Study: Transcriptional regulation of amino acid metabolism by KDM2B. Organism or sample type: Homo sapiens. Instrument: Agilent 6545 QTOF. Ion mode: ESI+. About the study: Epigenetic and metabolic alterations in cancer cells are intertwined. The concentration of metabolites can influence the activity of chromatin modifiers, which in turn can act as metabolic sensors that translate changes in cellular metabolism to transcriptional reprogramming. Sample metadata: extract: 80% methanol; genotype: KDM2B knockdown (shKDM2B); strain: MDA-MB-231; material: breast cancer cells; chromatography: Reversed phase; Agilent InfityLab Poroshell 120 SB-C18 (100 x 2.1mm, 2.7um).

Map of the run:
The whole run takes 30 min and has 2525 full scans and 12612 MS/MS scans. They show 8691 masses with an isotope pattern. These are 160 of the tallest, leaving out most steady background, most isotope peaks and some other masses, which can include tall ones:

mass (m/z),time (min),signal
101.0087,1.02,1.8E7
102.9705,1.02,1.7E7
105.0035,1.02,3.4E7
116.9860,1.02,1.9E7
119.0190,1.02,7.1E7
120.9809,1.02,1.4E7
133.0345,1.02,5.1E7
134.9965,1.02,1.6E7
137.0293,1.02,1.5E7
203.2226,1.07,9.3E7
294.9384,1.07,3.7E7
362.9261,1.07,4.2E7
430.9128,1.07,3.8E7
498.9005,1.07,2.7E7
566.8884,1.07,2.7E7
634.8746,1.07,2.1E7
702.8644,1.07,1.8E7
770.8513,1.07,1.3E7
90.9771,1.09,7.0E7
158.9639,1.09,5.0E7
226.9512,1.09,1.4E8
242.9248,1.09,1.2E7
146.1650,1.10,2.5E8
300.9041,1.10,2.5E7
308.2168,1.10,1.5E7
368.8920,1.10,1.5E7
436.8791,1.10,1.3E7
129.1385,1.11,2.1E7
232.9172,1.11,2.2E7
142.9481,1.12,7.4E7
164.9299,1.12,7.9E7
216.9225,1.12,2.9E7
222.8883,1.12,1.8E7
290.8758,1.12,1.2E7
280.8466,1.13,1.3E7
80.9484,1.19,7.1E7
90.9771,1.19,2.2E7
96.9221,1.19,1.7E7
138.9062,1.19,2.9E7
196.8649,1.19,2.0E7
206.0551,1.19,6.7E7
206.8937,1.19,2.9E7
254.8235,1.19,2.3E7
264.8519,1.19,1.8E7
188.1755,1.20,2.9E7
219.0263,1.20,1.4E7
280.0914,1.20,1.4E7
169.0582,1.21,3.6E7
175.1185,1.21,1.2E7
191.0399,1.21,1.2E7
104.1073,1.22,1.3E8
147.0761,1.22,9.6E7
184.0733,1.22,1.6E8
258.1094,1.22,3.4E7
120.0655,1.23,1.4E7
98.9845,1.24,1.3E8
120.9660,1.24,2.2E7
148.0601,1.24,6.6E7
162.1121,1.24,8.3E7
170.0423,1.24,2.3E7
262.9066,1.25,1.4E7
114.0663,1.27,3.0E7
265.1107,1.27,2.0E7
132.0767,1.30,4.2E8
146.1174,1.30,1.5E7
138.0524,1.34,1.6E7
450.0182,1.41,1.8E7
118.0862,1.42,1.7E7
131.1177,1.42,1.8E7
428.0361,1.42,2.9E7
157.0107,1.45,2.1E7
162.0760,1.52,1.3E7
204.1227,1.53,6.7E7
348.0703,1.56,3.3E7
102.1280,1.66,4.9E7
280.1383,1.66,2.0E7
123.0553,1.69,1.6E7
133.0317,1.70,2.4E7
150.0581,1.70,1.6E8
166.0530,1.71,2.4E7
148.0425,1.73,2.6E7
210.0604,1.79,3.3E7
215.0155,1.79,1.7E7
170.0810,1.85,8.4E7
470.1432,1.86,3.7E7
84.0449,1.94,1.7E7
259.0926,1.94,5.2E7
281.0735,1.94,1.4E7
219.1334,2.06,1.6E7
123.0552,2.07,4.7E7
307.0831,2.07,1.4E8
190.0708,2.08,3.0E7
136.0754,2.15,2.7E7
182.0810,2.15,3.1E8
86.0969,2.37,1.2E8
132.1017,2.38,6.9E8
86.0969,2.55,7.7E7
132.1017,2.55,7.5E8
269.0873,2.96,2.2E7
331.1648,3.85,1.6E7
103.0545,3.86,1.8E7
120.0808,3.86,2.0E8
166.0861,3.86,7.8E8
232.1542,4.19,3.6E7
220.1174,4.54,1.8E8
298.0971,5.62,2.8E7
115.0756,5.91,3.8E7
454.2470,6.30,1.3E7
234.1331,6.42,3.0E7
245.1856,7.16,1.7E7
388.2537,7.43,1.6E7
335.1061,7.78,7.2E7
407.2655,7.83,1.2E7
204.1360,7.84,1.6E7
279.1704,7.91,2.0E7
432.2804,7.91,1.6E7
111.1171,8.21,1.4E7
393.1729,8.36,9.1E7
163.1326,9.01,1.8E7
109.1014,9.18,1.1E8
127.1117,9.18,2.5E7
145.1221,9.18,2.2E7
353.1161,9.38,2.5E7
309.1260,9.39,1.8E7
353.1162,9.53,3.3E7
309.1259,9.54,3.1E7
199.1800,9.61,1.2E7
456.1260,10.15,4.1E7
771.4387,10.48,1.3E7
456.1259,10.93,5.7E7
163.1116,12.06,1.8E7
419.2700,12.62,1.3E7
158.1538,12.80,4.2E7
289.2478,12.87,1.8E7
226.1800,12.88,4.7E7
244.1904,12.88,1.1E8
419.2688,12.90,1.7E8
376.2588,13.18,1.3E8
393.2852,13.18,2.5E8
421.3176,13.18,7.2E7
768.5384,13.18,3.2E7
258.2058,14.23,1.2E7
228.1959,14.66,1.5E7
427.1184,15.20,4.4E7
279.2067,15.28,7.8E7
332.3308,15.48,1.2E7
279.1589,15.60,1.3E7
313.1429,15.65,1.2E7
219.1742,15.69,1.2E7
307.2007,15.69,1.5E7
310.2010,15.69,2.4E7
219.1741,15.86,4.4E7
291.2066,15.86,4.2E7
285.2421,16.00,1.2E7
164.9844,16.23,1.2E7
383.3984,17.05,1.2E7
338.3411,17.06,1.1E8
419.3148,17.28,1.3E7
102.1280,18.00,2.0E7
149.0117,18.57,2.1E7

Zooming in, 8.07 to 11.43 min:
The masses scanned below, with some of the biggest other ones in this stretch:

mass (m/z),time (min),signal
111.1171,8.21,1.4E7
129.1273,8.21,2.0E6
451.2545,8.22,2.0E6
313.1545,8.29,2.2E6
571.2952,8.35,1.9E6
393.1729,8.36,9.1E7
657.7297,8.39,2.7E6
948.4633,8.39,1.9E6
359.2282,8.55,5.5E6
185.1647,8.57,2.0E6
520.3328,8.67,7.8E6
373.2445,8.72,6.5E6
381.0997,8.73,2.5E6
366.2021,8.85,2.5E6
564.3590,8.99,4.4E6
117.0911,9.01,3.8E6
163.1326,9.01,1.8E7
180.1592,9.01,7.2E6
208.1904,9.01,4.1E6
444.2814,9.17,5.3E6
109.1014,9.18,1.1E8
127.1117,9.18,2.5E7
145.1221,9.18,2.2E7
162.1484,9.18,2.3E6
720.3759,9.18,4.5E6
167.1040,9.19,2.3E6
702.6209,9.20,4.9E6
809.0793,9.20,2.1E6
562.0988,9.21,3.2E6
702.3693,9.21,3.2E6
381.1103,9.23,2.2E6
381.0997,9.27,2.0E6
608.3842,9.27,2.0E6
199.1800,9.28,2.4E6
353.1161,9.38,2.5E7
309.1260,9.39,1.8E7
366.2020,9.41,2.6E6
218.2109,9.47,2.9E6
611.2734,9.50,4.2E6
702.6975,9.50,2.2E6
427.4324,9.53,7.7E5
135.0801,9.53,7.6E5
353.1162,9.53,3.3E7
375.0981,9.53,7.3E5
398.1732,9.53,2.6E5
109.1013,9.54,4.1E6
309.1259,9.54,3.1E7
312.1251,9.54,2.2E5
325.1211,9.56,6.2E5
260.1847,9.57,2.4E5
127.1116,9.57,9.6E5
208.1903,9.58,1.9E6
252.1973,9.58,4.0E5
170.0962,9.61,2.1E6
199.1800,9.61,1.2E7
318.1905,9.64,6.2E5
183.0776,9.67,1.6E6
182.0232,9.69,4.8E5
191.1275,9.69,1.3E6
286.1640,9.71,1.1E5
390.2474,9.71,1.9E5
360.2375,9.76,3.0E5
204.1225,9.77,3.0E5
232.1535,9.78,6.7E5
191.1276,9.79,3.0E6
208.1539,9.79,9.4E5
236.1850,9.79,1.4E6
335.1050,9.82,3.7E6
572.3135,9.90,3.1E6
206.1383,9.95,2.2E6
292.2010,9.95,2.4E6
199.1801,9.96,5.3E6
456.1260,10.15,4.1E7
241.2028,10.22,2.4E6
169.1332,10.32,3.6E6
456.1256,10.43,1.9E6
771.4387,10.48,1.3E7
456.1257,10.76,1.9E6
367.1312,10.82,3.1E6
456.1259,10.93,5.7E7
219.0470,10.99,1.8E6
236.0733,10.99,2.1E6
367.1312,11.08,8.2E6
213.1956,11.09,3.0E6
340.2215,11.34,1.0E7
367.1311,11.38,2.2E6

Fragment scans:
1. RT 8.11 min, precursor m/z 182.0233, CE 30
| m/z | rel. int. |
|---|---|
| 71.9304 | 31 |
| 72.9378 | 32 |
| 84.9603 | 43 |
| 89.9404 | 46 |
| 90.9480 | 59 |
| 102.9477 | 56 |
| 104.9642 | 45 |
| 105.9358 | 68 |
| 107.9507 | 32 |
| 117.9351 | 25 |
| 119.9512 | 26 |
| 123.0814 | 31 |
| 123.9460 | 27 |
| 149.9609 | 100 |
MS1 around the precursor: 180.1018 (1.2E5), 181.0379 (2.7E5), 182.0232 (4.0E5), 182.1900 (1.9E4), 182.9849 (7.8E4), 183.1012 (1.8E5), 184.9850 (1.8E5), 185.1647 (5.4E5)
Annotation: Likely inorganic or metal-containing ion. (p = 0.80)

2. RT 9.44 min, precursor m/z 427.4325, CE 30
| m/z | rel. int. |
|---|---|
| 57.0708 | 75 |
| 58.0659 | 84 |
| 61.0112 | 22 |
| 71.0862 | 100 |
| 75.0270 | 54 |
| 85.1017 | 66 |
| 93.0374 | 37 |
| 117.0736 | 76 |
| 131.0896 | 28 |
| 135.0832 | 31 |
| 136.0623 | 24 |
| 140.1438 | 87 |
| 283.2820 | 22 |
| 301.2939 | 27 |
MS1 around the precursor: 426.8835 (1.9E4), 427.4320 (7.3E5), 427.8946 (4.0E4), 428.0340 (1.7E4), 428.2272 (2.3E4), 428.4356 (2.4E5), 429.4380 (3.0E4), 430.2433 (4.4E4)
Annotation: By mass alone: 140.1438 C9H18N+, 136.0623 C5H6N5+, 85.1017 C6H13+, 71.0862 C5H11+. Often a marker: 136.0623 (protonated adenine); isomers are possible.

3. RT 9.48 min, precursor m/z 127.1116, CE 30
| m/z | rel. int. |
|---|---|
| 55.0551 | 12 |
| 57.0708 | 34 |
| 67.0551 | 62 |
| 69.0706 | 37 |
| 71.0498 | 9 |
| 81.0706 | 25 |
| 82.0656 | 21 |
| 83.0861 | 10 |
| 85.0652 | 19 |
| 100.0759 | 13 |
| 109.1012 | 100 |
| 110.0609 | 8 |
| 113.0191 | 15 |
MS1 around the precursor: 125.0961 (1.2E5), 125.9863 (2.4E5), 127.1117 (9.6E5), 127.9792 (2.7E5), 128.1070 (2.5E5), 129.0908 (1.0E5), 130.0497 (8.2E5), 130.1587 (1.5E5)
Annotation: Ion C8H15O+, likely [M+H]+ of C8H14O; structure open. (p = 0.95).
Ranked candidates for C8H14O [M+H]+: sulcatone, CC(=O)CCC=C(C)C (0.44); 5-Octen-2-one, CCC=CCCC(C)=O (0.05); 3,5-dimethylcyclohexanone, CC1CC(=O)CC(C)C1 (0.04); 5-Methyl-5-hepten-2-one, CC=C(C)CCC(C)=O (0.03); not listed (0.44)
Peak assignments: 55.0551 C4H7+ (loss of C4H8O); 57.0708 C4H9+ (loss of C4H6O); 67.0551 C5H7+ (loss of C3H8O); 69.0706 C5H9+ (loss of C3H6O); 71.0498 C4H7O+ (loss of C4H8); 81.0706 C6H9+ (loss of C2H6O); 83.0861 C6H11+ (loss of C2H4O); 85.0652 C5H9O+ (loss of C3H6); 109.1012 C8H13+ (loss of H2O)

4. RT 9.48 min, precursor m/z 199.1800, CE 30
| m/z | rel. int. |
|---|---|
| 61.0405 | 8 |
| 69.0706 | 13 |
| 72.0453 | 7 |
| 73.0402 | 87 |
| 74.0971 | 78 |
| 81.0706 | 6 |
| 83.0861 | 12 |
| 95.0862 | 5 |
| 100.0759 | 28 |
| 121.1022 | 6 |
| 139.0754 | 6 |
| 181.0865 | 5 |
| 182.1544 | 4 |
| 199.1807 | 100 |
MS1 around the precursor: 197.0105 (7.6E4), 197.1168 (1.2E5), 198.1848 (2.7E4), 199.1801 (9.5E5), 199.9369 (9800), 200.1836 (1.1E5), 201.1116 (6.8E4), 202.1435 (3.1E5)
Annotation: Composition C11H23N2O+; not identified further. (p = 0.96).
Peak assignments: 69.0706 C5H9+; 72.0453 C3H6NO+; 73.0402 C2H5N2O+; 74.0971 C4H12N+; 81.0706 C6H9+; 83.0861 C6H11+; 95.0862 C7H11+; 100.0759 C5H10NO+ (loss of C6H13N); 121.1022 C9H13+; 182.1544 C11H20NO+ (loss of NH3); 199.1807 C11H23N2O+ precursor

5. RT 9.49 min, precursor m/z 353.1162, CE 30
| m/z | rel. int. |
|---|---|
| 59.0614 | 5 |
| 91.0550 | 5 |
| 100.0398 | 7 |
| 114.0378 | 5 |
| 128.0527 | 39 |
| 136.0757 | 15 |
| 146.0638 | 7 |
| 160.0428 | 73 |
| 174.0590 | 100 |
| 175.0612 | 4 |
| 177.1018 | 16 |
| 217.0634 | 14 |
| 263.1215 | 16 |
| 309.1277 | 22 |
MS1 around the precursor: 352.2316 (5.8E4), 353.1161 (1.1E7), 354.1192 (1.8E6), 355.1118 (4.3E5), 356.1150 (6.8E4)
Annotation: Tentatively Benzylpenicilloic acid, CC1(C)SC(C(NC(=O)Cc2ccccc2)C(=O)O)NC1C(=O)O (C16H20N2O5S, [M+H]+). (p = 0.69).
Ranked candidates for C16H20N2O5S [M+H]+: Benzylpenicilloic acid, CC1(C)SC(C(NC(=O)Cc2ccccc2)C(=O)O)NC1C(=O)O (0.69); CC1(C)C(C(=O)O)N2C(=O)C(NC(=O)Cc3ccccc3)C2[SH]1O (0.07); not listed (0.24)
Peak assignments: 59.0614 C2H7N2+; 91.0550 C7H7+; 100.0398 C4H6NO2+; 114.0378 C5H8NS+; 128.0527 C6H10NS+; 136.0757 C8H10NO+; 146.0638 C6H12NOS+; 160.0428 C6H10NO2S+; 174.0590 C7H12NO2S+; 263.1215 C14H19N2OS+ (loss of C2H2O4); 309.1277 C15H21N2O3S+ (loss of CO2)

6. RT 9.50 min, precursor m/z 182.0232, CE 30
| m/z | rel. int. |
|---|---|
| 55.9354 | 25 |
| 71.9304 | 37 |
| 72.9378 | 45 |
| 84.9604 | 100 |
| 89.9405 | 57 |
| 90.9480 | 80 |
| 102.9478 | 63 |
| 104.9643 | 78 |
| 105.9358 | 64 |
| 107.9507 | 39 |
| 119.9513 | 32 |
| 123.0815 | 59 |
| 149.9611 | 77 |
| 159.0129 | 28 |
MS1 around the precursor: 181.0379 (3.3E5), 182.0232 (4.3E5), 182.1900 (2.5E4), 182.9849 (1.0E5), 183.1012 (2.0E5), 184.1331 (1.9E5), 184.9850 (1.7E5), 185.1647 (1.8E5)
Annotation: Likely inorganic or metal-containing ion. (p = 0.80)

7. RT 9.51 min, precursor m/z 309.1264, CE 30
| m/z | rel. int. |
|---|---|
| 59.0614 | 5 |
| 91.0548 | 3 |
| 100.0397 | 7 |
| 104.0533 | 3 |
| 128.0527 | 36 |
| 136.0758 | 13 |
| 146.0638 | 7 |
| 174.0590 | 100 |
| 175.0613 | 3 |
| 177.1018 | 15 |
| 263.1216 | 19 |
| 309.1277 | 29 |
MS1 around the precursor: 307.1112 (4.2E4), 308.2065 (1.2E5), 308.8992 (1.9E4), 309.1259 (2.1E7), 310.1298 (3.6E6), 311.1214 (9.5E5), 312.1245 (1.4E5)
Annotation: Likely benzylpenilloic acid, CC1(C)SC(CNC(=O)Cc2ccccc2)NC1C(=O)O (C15H20N2O3S, [M+H]+). (p = 0.78).
Ranked candidates for C15H20N2O3S [M+H]+: benzylpenilloic acid, CC1(C)SC(CNC(=O)Cc2ccccc2)NC1C(=O)O (0.78); not listed (0.22)
Peak assignments: 59.0614 C2H7N2+; 100.0397 C4H6NO2+; 128.0527 C6H10NS+; 136.0758 C8H10NO+ (*NC(=O)Cc1ccccc1); 146.0638 C6H12NOS+; 174.0590 C7H12NO2S+ (*CC1NC(C(=O)O)C(C)(C)S1); 263.1216 C14H19N2OS+ (loss of CH2O2); 309.1277 C15H21N2O3S+ precursor

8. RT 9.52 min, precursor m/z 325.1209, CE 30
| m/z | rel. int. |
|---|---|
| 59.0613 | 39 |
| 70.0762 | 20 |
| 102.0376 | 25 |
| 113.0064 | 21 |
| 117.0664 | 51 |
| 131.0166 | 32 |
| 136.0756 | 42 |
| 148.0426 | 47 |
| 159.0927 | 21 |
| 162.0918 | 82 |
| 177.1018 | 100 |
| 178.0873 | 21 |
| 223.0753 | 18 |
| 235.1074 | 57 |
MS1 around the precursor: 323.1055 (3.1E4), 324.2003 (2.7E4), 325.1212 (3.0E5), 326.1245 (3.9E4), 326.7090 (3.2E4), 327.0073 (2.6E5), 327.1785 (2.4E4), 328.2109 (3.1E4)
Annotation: By mass alone: 159.0927 C10H11N2+, 117.0664 C4H9N2O2+. Often a marker: 159.0927 (tryptophan immonium); isomers are possible.

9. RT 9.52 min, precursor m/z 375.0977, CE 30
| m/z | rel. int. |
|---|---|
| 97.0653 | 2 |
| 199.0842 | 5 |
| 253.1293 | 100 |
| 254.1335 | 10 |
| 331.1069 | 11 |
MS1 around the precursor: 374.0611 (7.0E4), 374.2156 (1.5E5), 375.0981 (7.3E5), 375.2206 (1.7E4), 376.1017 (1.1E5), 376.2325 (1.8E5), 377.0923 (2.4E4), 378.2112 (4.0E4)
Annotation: Comes out with scan 5, and together they fit one molecule, C16H20N2O5S, as [M+H]+ there and [M+Na]+ here. The ion is then C16H20N2NaO5S+.

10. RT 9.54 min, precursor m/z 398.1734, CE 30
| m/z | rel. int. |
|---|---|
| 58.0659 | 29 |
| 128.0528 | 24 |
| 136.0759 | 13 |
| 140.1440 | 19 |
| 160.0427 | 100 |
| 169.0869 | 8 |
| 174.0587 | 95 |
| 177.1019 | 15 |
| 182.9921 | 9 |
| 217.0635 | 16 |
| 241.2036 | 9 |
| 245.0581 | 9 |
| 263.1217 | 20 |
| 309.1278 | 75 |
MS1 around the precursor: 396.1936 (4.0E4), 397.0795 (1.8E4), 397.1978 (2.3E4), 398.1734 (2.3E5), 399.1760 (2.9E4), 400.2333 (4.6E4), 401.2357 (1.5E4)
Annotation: By mass alone: 169.0869 C9H13O3+, 140.1440 C9H18N+, 136.0759 C8H10NO+.

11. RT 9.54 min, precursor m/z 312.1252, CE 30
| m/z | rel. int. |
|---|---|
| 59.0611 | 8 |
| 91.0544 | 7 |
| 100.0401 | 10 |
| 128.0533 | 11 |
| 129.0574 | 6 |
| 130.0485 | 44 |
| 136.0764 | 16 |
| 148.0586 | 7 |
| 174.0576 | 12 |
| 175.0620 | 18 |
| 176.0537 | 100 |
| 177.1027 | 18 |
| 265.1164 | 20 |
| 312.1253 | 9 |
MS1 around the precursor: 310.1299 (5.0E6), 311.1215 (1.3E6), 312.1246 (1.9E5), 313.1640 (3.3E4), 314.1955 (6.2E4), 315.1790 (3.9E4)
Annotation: By mass alone: 136.0764 C8H10NO+, 100.0401 C4H6NO2+, 91.0544 C7H7+, 59.0611 C2H7N2+. Often a marker: 136.0764 (tyrosine immonium); isomers are possible.

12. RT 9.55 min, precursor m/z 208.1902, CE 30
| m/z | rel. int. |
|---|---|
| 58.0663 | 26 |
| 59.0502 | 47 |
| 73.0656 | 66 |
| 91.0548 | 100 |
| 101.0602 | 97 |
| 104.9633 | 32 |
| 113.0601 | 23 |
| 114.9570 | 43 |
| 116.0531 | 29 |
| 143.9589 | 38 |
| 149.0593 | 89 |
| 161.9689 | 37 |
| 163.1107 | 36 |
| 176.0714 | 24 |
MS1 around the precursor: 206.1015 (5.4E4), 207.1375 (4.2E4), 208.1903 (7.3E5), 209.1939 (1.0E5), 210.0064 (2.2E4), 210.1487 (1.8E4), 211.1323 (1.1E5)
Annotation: Ion formula probably C10H26NO3+. This spectrum alone may not be enough to confirm it.

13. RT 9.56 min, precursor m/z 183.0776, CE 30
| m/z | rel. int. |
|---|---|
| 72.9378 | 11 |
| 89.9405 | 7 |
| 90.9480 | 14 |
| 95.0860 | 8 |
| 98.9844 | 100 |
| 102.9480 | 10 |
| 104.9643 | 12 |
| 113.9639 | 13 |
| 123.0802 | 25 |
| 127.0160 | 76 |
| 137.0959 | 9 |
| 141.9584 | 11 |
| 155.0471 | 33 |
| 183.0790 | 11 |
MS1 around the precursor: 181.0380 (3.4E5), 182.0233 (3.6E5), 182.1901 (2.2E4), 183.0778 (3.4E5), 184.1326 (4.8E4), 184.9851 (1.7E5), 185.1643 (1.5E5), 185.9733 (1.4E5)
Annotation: [M+H]+ of C6H15O4P; probably Triethyl phosphate, CCOP(=O)(OCC)OCC or a near isomer. (p = 0.74).
Ranked candidates for C6H15O4P [M+H]+: Triethyl phosphate, CCOP(=O)(OCC)OCC (0.50); not listed (0.50)
Peak assignments: 98.9844 H4O4P+ (loss of C6H12); 127.0160 C2H8O4P+ (loss of C4H8); 155.0471 C4H12O4P+ (loss of C2H4); 183.0790 C6H16O4P+ precursor

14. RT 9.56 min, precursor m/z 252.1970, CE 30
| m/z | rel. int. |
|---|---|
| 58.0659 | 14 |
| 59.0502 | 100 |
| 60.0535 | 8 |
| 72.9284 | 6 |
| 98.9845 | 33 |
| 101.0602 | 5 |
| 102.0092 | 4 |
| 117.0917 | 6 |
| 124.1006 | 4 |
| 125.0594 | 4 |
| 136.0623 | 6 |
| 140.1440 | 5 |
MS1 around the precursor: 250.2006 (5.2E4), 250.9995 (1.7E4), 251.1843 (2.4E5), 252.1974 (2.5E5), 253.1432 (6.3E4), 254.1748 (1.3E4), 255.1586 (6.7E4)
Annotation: By mass alone: 140.1440 C9H18N+, 117.0917 C6H13O2+, 101.0602 C5H9O2+.

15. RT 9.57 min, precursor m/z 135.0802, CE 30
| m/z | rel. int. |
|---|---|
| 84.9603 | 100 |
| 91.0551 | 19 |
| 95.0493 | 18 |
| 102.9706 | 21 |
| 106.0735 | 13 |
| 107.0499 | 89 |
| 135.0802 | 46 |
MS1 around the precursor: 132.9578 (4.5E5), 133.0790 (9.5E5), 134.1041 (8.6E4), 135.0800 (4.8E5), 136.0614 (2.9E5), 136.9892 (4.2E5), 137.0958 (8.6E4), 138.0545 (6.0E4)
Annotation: Composition C9H11O+; not identified further.

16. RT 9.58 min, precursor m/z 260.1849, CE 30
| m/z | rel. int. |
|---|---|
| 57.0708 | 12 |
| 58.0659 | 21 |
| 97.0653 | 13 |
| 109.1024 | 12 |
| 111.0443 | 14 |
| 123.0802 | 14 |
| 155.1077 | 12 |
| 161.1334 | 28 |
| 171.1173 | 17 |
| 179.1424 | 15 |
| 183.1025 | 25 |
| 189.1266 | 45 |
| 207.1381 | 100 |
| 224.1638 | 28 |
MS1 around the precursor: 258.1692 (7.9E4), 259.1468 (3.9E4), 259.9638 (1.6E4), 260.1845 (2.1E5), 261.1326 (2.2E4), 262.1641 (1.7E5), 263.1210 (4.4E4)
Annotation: Ion formula probably C13H26NO4+. (p = 0.85).
Peak assignments: 57.0708 C4H9+; 97.0653 C6H9O+; 109.1024 C8H13+; 111.0443 C6H7O2+; 123.0802 C8H11O+; 155.1077 C9H15O2+; 161.1334 C12H17+; 171.1173 C13H15+; 183.1025 C10H15O3+; 207.1381 C13H19O2+ (loss of 2 H2O + NH3)

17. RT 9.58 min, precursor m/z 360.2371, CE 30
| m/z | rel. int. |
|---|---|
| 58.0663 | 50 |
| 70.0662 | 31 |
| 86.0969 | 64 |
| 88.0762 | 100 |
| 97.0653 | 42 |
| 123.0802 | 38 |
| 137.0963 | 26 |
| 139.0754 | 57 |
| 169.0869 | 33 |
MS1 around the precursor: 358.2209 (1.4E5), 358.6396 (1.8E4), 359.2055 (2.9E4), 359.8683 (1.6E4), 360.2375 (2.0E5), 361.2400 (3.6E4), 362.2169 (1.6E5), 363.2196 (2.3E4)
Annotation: Ion formula probably C18H34NO6+. (p = 0.62).
Peak assignments: 58.0663 C3H8N+; 70.0662 C4H8N+; 86.0969 C5H12N+; 88.0762 C4H10NO+; 97.0653 C6H9O+; 123.0802 C8H11O+; 137.0963 C9H13O+; 139.0754 C8H11O2+; 169.0869 C9H13O3+

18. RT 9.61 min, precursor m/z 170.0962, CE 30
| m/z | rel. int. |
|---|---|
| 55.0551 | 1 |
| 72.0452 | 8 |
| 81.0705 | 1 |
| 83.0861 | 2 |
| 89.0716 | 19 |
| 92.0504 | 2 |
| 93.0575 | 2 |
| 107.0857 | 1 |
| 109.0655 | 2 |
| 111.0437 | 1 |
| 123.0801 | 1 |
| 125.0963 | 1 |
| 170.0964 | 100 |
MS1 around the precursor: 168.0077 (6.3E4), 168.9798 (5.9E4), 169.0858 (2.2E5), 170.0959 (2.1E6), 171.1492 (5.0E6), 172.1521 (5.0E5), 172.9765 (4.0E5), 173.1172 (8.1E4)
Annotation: Composition C12H12N+; not identified further.

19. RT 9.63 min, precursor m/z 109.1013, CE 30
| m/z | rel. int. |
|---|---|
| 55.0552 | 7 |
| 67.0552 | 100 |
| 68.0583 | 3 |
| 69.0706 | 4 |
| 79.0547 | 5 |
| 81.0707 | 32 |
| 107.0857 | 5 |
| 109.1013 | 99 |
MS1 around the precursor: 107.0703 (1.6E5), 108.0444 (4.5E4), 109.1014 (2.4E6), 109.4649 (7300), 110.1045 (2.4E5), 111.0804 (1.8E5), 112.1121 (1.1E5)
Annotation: Composition C8H13+; not identified further. May be an in-source fragment. (p = 1.00).
Peak assignments: 55.0552 C4H7+ (loss of C4H6); 67.0552 C5H7+ (loss of C3H6); 69.0706 C5H9+ (loss of C3H4); 79.0547 C6H7+ (loss of C2H6); 81.0707 C6H9+ (loss of C2H4); 109.1013 C8H13+ precursor

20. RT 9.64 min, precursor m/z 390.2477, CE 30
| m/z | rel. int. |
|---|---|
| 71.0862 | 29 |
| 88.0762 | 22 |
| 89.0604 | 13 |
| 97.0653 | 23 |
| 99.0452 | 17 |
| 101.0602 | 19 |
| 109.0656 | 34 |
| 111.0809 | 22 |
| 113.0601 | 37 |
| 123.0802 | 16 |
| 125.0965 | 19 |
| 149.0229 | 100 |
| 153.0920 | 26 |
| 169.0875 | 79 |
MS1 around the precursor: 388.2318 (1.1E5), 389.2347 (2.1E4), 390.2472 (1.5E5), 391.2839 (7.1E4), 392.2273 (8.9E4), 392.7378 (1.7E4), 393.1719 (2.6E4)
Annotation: Composition C19H36NO7+; not identified further. (p = 0.96).
Peak assignments: 71.0862 C5H11+; 89.0604 C4H9O2+; 97.0653 C6H9O+; 99.0452 C5H7O2+; 101.0602 C5H9O2+; 109.0656 C7H9O+; 111.0809 C7H11O+; 113.0601 C6H9O2+; 123.0802 C8H11O+; 125.0965 C8H13O+; 153.0920 C9H13O2+; 169.0875 C9H13O3+

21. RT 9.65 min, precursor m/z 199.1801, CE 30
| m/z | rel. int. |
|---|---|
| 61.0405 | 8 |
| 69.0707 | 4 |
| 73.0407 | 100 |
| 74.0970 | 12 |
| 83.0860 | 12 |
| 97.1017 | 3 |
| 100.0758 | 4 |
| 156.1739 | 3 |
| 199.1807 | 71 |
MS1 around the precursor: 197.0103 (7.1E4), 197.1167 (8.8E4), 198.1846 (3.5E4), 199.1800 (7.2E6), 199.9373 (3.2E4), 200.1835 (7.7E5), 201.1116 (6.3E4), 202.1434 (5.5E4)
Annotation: Ion C11H23N2O+, likely [M+H]+ of C11H22N2O; structure open. (p = 0.94).
Peak assignments: 73.0407 C2H5N2O+; 74.0970 C4H12N+; 83.0860 C6H11+; 199.1807 C11H23N2O+ precursor

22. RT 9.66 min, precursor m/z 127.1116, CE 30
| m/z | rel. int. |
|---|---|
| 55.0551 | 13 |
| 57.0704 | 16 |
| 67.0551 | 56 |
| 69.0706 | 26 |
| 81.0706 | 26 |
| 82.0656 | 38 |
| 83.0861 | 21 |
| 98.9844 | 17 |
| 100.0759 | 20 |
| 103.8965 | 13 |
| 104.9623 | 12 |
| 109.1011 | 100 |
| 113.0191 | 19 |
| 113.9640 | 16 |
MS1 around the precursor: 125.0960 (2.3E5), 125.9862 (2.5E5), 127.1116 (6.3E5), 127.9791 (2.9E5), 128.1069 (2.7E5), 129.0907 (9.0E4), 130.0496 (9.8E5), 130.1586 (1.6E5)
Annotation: Ion C8H15O+, likely [M+H]+ of C8H14O; structure open. (p = 0.94).
Ranked candidates for C8H14O [M+H]+: sulcatone, CC(=O)CCC=C(C)C (0.44); 5-Octen-2-one, CCC=CCCC(C)=O (0.05); 3,5-dimethylcyclohexanone, CC1CC(=O)CC(C)C1 (0.04); 5-Methyl-5-hepten-2-one, CC=C(C)CCC(C)=O (0.03); not listed (0.44)
Peak assignments: 55.0551 C4H7+ (loss of C4H8O); 57.0704 C4H9+ (loss of C4H6O); 67.0551 C5H7+ (loss of C3H8O); 69.0706 C5H9+ (loss of C3H6O); 81.0706 C6H9+ (loss of C2H6O); 83.0861 C6H11+ (loss of C2H4O); 109.1011 C8H13+ (loss of H2O)

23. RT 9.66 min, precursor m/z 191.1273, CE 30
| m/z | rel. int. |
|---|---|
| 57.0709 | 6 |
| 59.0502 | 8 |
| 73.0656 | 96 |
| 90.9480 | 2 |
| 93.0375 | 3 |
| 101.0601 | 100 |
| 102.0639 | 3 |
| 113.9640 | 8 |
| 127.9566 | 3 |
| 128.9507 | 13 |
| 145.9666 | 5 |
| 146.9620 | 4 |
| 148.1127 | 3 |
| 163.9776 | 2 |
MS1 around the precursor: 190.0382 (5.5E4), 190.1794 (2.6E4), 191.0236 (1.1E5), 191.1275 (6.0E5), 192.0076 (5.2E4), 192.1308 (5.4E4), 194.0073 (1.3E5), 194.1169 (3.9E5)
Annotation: Ion C9H19O4+, likely [M+H]+ of C9H18O4; structure open. (p = 0.92).
Peak assignments: 57.0709 C4H9+; 59.0502 C3H7O+; 73.0656 C4H9O+; 101.0601 C5H9O2+ (loss of C4H10O2)

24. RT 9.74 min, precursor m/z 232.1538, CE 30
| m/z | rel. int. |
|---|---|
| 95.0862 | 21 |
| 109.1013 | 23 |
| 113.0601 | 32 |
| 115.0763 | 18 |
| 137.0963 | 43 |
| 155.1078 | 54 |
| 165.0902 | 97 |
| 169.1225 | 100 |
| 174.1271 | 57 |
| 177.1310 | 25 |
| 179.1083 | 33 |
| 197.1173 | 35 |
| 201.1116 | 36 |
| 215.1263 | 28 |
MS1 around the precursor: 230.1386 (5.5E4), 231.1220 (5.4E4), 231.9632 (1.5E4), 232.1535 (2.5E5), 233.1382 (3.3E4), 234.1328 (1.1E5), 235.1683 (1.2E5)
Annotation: Ion C11H22NO4+, likely [M+NH4]+ of C11H18O4; structure open. (p = 0.96).
Peak assignments: 95.0862 C7H11+; 109.1013 C8H13+; 113.0601 C6H9O2+; 115.0763 C6H11O2+; 137.0963 C9H13O+; 155.1078 C9H15O2+ (loss of C2H7NO2); 169.1225 C10H17O2+ (loss of CH5NO2); 179.1083 C11H15O2+ (loss of 2 H2O + NH3); 197.1173 C11H17O3+ (loss of H2O + NH3)

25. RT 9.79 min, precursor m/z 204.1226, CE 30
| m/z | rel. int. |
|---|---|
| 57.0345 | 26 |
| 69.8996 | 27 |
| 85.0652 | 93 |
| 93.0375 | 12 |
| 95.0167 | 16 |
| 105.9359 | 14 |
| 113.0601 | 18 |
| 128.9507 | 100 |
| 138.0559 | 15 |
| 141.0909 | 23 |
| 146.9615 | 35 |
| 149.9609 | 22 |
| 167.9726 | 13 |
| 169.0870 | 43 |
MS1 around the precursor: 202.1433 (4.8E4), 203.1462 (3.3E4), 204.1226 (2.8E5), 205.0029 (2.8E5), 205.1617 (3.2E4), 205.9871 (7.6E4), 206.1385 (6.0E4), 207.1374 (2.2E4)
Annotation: Ion C9H18NO4+, likely [M+NH4]+ of C9H14O4; structure open. (p = 0.97).
Ranked candidates for C9H14O4 [M+NH4]+: 1,1-Cyclopentanediacetic acid, O=C(O)CC1(CC(=O)O)CCCC1 (0.21); CC(=O)CCCC(=O)OCC=CO (in silico) (0.03); not listed (0.76)
Peak assignments: 57.0345 C3H5O+; 85.0652 C5H9O+; 113.0601 C6H9O2+ (loss of C3H9NO2); 141.0909 C8H13O2+ (loss of CH5NO2); 169.0870 C9H13O3+ (loss of H2O + NH3)

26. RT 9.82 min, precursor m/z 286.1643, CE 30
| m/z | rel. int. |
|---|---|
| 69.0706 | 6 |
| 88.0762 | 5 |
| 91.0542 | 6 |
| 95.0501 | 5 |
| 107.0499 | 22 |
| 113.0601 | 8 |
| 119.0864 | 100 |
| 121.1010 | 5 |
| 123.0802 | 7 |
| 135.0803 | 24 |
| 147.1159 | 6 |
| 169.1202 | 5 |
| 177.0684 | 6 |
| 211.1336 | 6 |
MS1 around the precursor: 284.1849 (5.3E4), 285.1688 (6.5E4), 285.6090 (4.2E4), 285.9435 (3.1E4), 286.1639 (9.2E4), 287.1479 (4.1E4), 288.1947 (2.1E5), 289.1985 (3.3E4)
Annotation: Composition C14H24NO5+; not identified further. (p = 1.00).
Peak assignments: 69.0706 C5H9+; 91.0542 C7H7+; 95.0501 C6H7O+; 107.0499 C7H7O+; 113.0601 C6H9O2+; 119.0864 C9H11+; 121.1010 C9H13+; 123.0802 C8H11O+; 135.0803 C9H11O+; 211.1336 C12H19O3+ (loss of C2H5NO2)

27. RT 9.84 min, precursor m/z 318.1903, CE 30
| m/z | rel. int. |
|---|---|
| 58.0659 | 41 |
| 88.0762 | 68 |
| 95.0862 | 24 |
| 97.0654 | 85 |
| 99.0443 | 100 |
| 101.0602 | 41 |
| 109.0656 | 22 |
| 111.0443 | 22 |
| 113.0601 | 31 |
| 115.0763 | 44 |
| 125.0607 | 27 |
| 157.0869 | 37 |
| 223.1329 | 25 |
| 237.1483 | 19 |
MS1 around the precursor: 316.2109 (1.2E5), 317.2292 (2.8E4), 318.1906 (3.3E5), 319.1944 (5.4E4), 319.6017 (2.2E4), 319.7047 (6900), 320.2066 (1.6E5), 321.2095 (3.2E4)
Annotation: Composition C15H28NO6+; not identified further. (p = 0.99).
Peak assignments: 95.0862 C7H11+; 97.0654 C6H9O+; 99.0443 C5H7O2+; 101.0602 C5H9O2+; 109.0656 C7H9O+; 111.0443 C6H7O2+; 113.0601 C6H9O2+; 115.0763 C6H11O2+; 125.0607 C7H9O2+; 157.0869 C8H13O3+; 223.1329 C13H19O3+

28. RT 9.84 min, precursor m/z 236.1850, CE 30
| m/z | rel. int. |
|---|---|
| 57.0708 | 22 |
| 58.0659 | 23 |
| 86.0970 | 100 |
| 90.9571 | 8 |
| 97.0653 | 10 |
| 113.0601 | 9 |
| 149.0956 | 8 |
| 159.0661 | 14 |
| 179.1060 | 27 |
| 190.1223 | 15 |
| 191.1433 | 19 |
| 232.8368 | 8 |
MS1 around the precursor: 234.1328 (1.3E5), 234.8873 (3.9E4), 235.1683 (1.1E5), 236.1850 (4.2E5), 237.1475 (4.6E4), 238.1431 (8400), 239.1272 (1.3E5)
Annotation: Composition C11H26NO4+; not identified further. (p = 0.98).
Peak assignments: 57.0708 C4H9+; 58.0659 C3H8N+; 86.0970 C5H12N+; 97.0653 C6H9O+; 113.0601 C6H9O2+

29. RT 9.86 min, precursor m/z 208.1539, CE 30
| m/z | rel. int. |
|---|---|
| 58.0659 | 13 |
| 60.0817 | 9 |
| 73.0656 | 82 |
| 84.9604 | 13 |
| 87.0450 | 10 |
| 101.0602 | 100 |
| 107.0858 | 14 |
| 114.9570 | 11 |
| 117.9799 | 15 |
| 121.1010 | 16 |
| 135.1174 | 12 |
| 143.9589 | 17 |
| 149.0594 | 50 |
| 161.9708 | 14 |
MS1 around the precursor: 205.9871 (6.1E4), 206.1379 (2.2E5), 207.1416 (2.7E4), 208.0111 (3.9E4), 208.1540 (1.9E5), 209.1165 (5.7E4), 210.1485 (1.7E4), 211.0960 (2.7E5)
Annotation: Ion C9H22NO4+, likely [M+NH4]+ of C9H18O4; structure open. (p = 0.96).
Ranked candidates for C9H18O4 [M+NH4]+: 1-(1-methoxypropan-2-yloxy)propan-2-yl acetate, COCC(C)OCC(C)OC(C)=O (0.24); 2-(1-methoxypropan-2-yloxy)propyl acetate, COCC(C)OC(C)COC(C)=O (0.05); 2-(2-methoxypropoxy)propyl acetate, COC(C)COC(C)COC(C)=O (0.05); not listed (0.66)
Peak assignments: 73.0656 C4H9O+; 87.0450 C4H7O2+; 101.0602 C5H9O2+; 107.0858 C8H11+

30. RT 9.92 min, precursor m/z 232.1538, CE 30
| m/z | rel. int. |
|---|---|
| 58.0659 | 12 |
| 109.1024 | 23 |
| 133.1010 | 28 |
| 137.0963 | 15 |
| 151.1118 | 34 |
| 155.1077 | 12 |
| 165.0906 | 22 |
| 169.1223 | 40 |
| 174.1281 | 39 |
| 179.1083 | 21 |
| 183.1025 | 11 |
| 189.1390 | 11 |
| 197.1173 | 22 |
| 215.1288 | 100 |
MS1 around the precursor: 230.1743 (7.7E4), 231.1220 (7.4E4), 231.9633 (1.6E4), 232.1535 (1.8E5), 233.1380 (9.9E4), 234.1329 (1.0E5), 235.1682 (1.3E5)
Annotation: Ion C11H22NO4+, likely [M+NH4]+ of C11H18O4; structure open. (p = 0.95).
Peak assignments: 109.1024 C8H13+; 133.1010 C10H13+; 137.0963 C9H13O+; 151.1118 C10H15O+; 155.1077 C9H15O2+ (loss of C2H7NO2); 165.0906 C10H13O2+; 169.1223 C10H17O2+ (loss of CH5NO2); 179.1083 C11H15O2+ (loss of 2 H2O + NH3); 183.1025 C10H15O3+; 197.1173 C11H17O3+ (loss of H2O + NH3); 215.1288 C11H19O4+ (loss of NH3)

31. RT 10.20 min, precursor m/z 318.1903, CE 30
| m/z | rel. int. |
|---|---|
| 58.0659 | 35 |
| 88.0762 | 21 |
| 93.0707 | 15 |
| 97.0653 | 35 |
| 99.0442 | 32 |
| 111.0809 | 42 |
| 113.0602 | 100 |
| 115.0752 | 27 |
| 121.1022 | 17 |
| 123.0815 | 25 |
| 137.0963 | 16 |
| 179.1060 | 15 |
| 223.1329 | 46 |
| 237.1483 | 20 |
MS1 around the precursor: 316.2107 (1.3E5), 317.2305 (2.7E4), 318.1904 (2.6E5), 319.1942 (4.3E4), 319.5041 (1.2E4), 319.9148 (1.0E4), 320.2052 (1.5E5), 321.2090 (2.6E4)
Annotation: Composition C15H28NO6+; not identified further. (p = 0.95).
Peak assignments: 93.0707 C7H9+; 97.0653 C6H9O+; 99.0442 C5H7O2+; 111.0809 C7H11O+; 113.0602 C6H9O2+; 115.0752 C6H11O2+; 121.1022 C9H13+; 123.0815 C8H11O+; 137.0963 C9H13O+; 223.1329 C13H19O3+

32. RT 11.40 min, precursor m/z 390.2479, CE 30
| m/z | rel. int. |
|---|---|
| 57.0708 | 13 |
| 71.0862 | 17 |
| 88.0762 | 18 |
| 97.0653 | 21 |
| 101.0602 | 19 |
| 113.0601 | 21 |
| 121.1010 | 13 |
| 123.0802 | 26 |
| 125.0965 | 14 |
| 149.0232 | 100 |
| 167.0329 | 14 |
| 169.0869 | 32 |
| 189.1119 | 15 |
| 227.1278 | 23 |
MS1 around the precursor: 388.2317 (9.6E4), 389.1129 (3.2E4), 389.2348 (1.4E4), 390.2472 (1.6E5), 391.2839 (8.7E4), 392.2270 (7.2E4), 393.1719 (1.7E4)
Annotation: Composition C19H36NO7+; not identified further. (p = 0.96).
Peak assignments: 57.0708 C4H9+; 71.0862 C5H11+; 97.0653 C6H9O+; 101.0602 C5H9O2+; 113.0601 C6H9O2+; 121.1010 C9H13+; 123.0802 C8H11O+; 125.0965 C8H13O+; 149.0232 C8H5O3+; 169.0869 C9H13O3+; 189.1119 C9H17O4+; 227.1278 C12H19O4+

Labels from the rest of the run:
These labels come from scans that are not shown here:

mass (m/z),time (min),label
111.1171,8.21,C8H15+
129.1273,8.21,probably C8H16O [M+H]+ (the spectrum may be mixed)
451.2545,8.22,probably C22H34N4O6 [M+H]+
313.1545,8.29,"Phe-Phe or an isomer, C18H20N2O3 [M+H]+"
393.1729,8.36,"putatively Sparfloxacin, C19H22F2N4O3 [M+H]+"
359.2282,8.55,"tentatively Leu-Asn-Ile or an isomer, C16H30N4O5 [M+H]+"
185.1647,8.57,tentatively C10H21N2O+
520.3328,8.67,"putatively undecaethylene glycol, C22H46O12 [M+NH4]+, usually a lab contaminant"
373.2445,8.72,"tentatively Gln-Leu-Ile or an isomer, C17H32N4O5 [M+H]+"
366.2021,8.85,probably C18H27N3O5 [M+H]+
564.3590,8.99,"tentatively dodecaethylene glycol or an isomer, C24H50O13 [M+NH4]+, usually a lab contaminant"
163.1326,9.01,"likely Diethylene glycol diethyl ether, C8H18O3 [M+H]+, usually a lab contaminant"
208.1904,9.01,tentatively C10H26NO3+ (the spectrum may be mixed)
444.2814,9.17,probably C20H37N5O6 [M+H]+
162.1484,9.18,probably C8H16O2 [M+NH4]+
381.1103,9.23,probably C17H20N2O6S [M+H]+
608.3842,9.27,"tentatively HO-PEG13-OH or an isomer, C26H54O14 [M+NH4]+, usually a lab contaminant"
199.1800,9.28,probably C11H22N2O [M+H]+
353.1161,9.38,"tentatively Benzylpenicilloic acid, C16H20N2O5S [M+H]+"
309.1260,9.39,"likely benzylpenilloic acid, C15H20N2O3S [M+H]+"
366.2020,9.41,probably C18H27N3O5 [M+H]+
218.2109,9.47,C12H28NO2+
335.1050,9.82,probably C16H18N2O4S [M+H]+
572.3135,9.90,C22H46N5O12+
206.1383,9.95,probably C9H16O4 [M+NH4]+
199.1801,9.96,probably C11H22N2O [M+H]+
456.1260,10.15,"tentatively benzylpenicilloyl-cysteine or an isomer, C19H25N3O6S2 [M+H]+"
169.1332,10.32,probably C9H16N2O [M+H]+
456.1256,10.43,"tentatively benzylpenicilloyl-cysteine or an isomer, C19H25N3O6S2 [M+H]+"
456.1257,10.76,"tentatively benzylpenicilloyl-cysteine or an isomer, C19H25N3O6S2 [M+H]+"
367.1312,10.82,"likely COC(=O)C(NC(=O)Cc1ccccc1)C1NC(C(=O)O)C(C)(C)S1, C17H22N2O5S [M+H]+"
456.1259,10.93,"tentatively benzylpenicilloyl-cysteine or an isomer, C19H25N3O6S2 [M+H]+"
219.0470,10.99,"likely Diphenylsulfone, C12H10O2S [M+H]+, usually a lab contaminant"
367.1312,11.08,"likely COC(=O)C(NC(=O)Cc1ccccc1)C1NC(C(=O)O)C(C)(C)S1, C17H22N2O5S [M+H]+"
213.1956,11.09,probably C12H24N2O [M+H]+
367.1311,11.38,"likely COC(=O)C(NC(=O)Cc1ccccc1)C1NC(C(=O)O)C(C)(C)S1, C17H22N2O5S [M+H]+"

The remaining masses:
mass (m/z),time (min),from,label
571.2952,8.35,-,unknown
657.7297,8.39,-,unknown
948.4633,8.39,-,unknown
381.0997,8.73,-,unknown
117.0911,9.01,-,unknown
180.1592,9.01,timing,"probably [M+NH4]+ of the molecule that gives 163.1326 (likely Diethylene glycol diethyl ether), usually a lab contaminant"
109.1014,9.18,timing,probably [M+H-2H2O]+ of the molecule that gives 162.1484 (C8H16O2)
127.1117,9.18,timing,probably [M+H-H2O]+ of the molecule that gives 162.1484 (C8H16O2)
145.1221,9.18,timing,probably [M+H]+ of the molecule that gives 162.1484 (C8H16O2)
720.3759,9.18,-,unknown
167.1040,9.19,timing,probably [M+Na]+ of the molecule that gives 162.1484 (C8H16O2)
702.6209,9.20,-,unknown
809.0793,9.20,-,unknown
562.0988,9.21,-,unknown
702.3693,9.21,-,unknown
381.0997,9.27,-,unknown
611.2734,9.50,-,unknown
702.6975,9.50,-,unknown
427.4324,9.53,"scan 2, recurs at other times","unknown (perhaps background, or a peak's tail)"
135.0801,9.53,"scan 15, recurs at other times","probably C9H11O+ (perhaps background, or a peak's tail)"
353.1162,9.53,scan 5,"tentatively Benzylpenicilloic acid, C16H20N2O5S [M+H]+"
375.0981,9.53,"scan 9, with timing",probably [M+Na]+ of the molecule that gives 353.1162 (tentatively Benzylpenicilloic acid)
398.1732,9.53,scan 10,unknown
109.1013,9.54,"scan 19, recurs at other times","C8H13+ (perhaps background, or a peak's tail)"
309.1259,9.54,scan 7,"likely benzylpenilloic acid, C15H20N2O3S [M+H]+"
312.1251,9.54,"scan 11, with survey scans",probably an isotope peak of 309.1259
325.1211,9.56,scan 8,unknown
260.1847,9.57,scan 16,tentatively C13H26NO4+
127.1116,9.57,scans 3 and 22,probably C8H14O [M+H]+
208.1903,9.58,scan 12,tentatively C10H26NO3+
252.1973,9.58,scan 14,unknown
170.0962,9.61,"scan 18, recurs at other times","probably C12H12N+ (perhaps background, or a peak's tail)"
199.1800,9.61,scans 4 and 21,probably C11H22N2O [M+H]+
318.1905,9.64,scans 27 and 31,C15H28NO6+
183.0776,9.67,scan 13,"likely Triethyl phosphate or an isomer, C6H15O4P [M+H]+, usually a lab contaminant"
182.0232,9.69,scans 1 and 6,probably an inorganic or metal-containing ion
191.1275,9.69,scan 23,probably C9H18O4 [M+H]+
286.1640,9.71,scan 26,C14H24NO5+
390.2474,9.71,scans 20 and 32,C19H36NO7+
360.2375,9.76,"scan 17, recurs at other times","tentatively C18H34NO6+ (perhaps background, or a peak's tail)"
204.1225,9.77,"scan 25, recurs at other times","probably C9H14O4 [M+NH4]+ (perhaps background, or a peak's tail)"
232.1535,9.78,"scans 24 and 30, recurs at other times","probably C11H18O4 [M+NH4]+ (perhaps background, or a peak's tail)"
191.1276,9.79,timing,probably [M+H]+ of the molecule that gives 208.1539 (C9H18O4)
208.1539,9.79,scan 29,probably C9H18O4 [M+NH4]+
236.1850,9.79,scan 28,C11H26NO4+
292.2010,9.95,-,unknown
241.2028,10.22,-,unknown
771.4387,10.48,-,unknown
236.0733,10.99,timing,"probably [M+NH4]+ of the molecule that gives 219.0470 (likely Diphenylsulfone), usually a lab contaminant"
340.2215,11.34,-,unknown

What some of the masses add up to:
- At 9.01 min, 2 masses probably come from one molecule, likely Diethylene glycol diethyl ether (C8H18O3), usually a lab contaminant: 163.1326 [M+H]+ and 180.1592 [M+NH4]+.
- At 9.18 min, 5 masses probably come from one molecule, C8H16O2: 162.1484 [M+NH4]+, 145.1221 [M+H]+, 167.1040 [M+Na]+, 127.1117 [M+H-H2O]+ and 109.1014 [M+H-2H2O]+.
- At 9.53 min, 2 masses probably come from one molecule, tentatively Benzylpenicilloic acid (C16H20N2O5S): 353.1162 [M+H]+ and 375.0981 [M+Na]+.
- At 9.79 min, 2 masses probably come from one molecule, C9H18O4: 208.1539 [M+NH4]+ and 191.1276 [M+H]+.
- At 10.99 min, 2 masses probably come from one molecule, likely Diphenylsulfone (C12H10O2S), usually a lab contaminant: 219.0470 [M+H]+ and 236.0733 [M+NH4]+.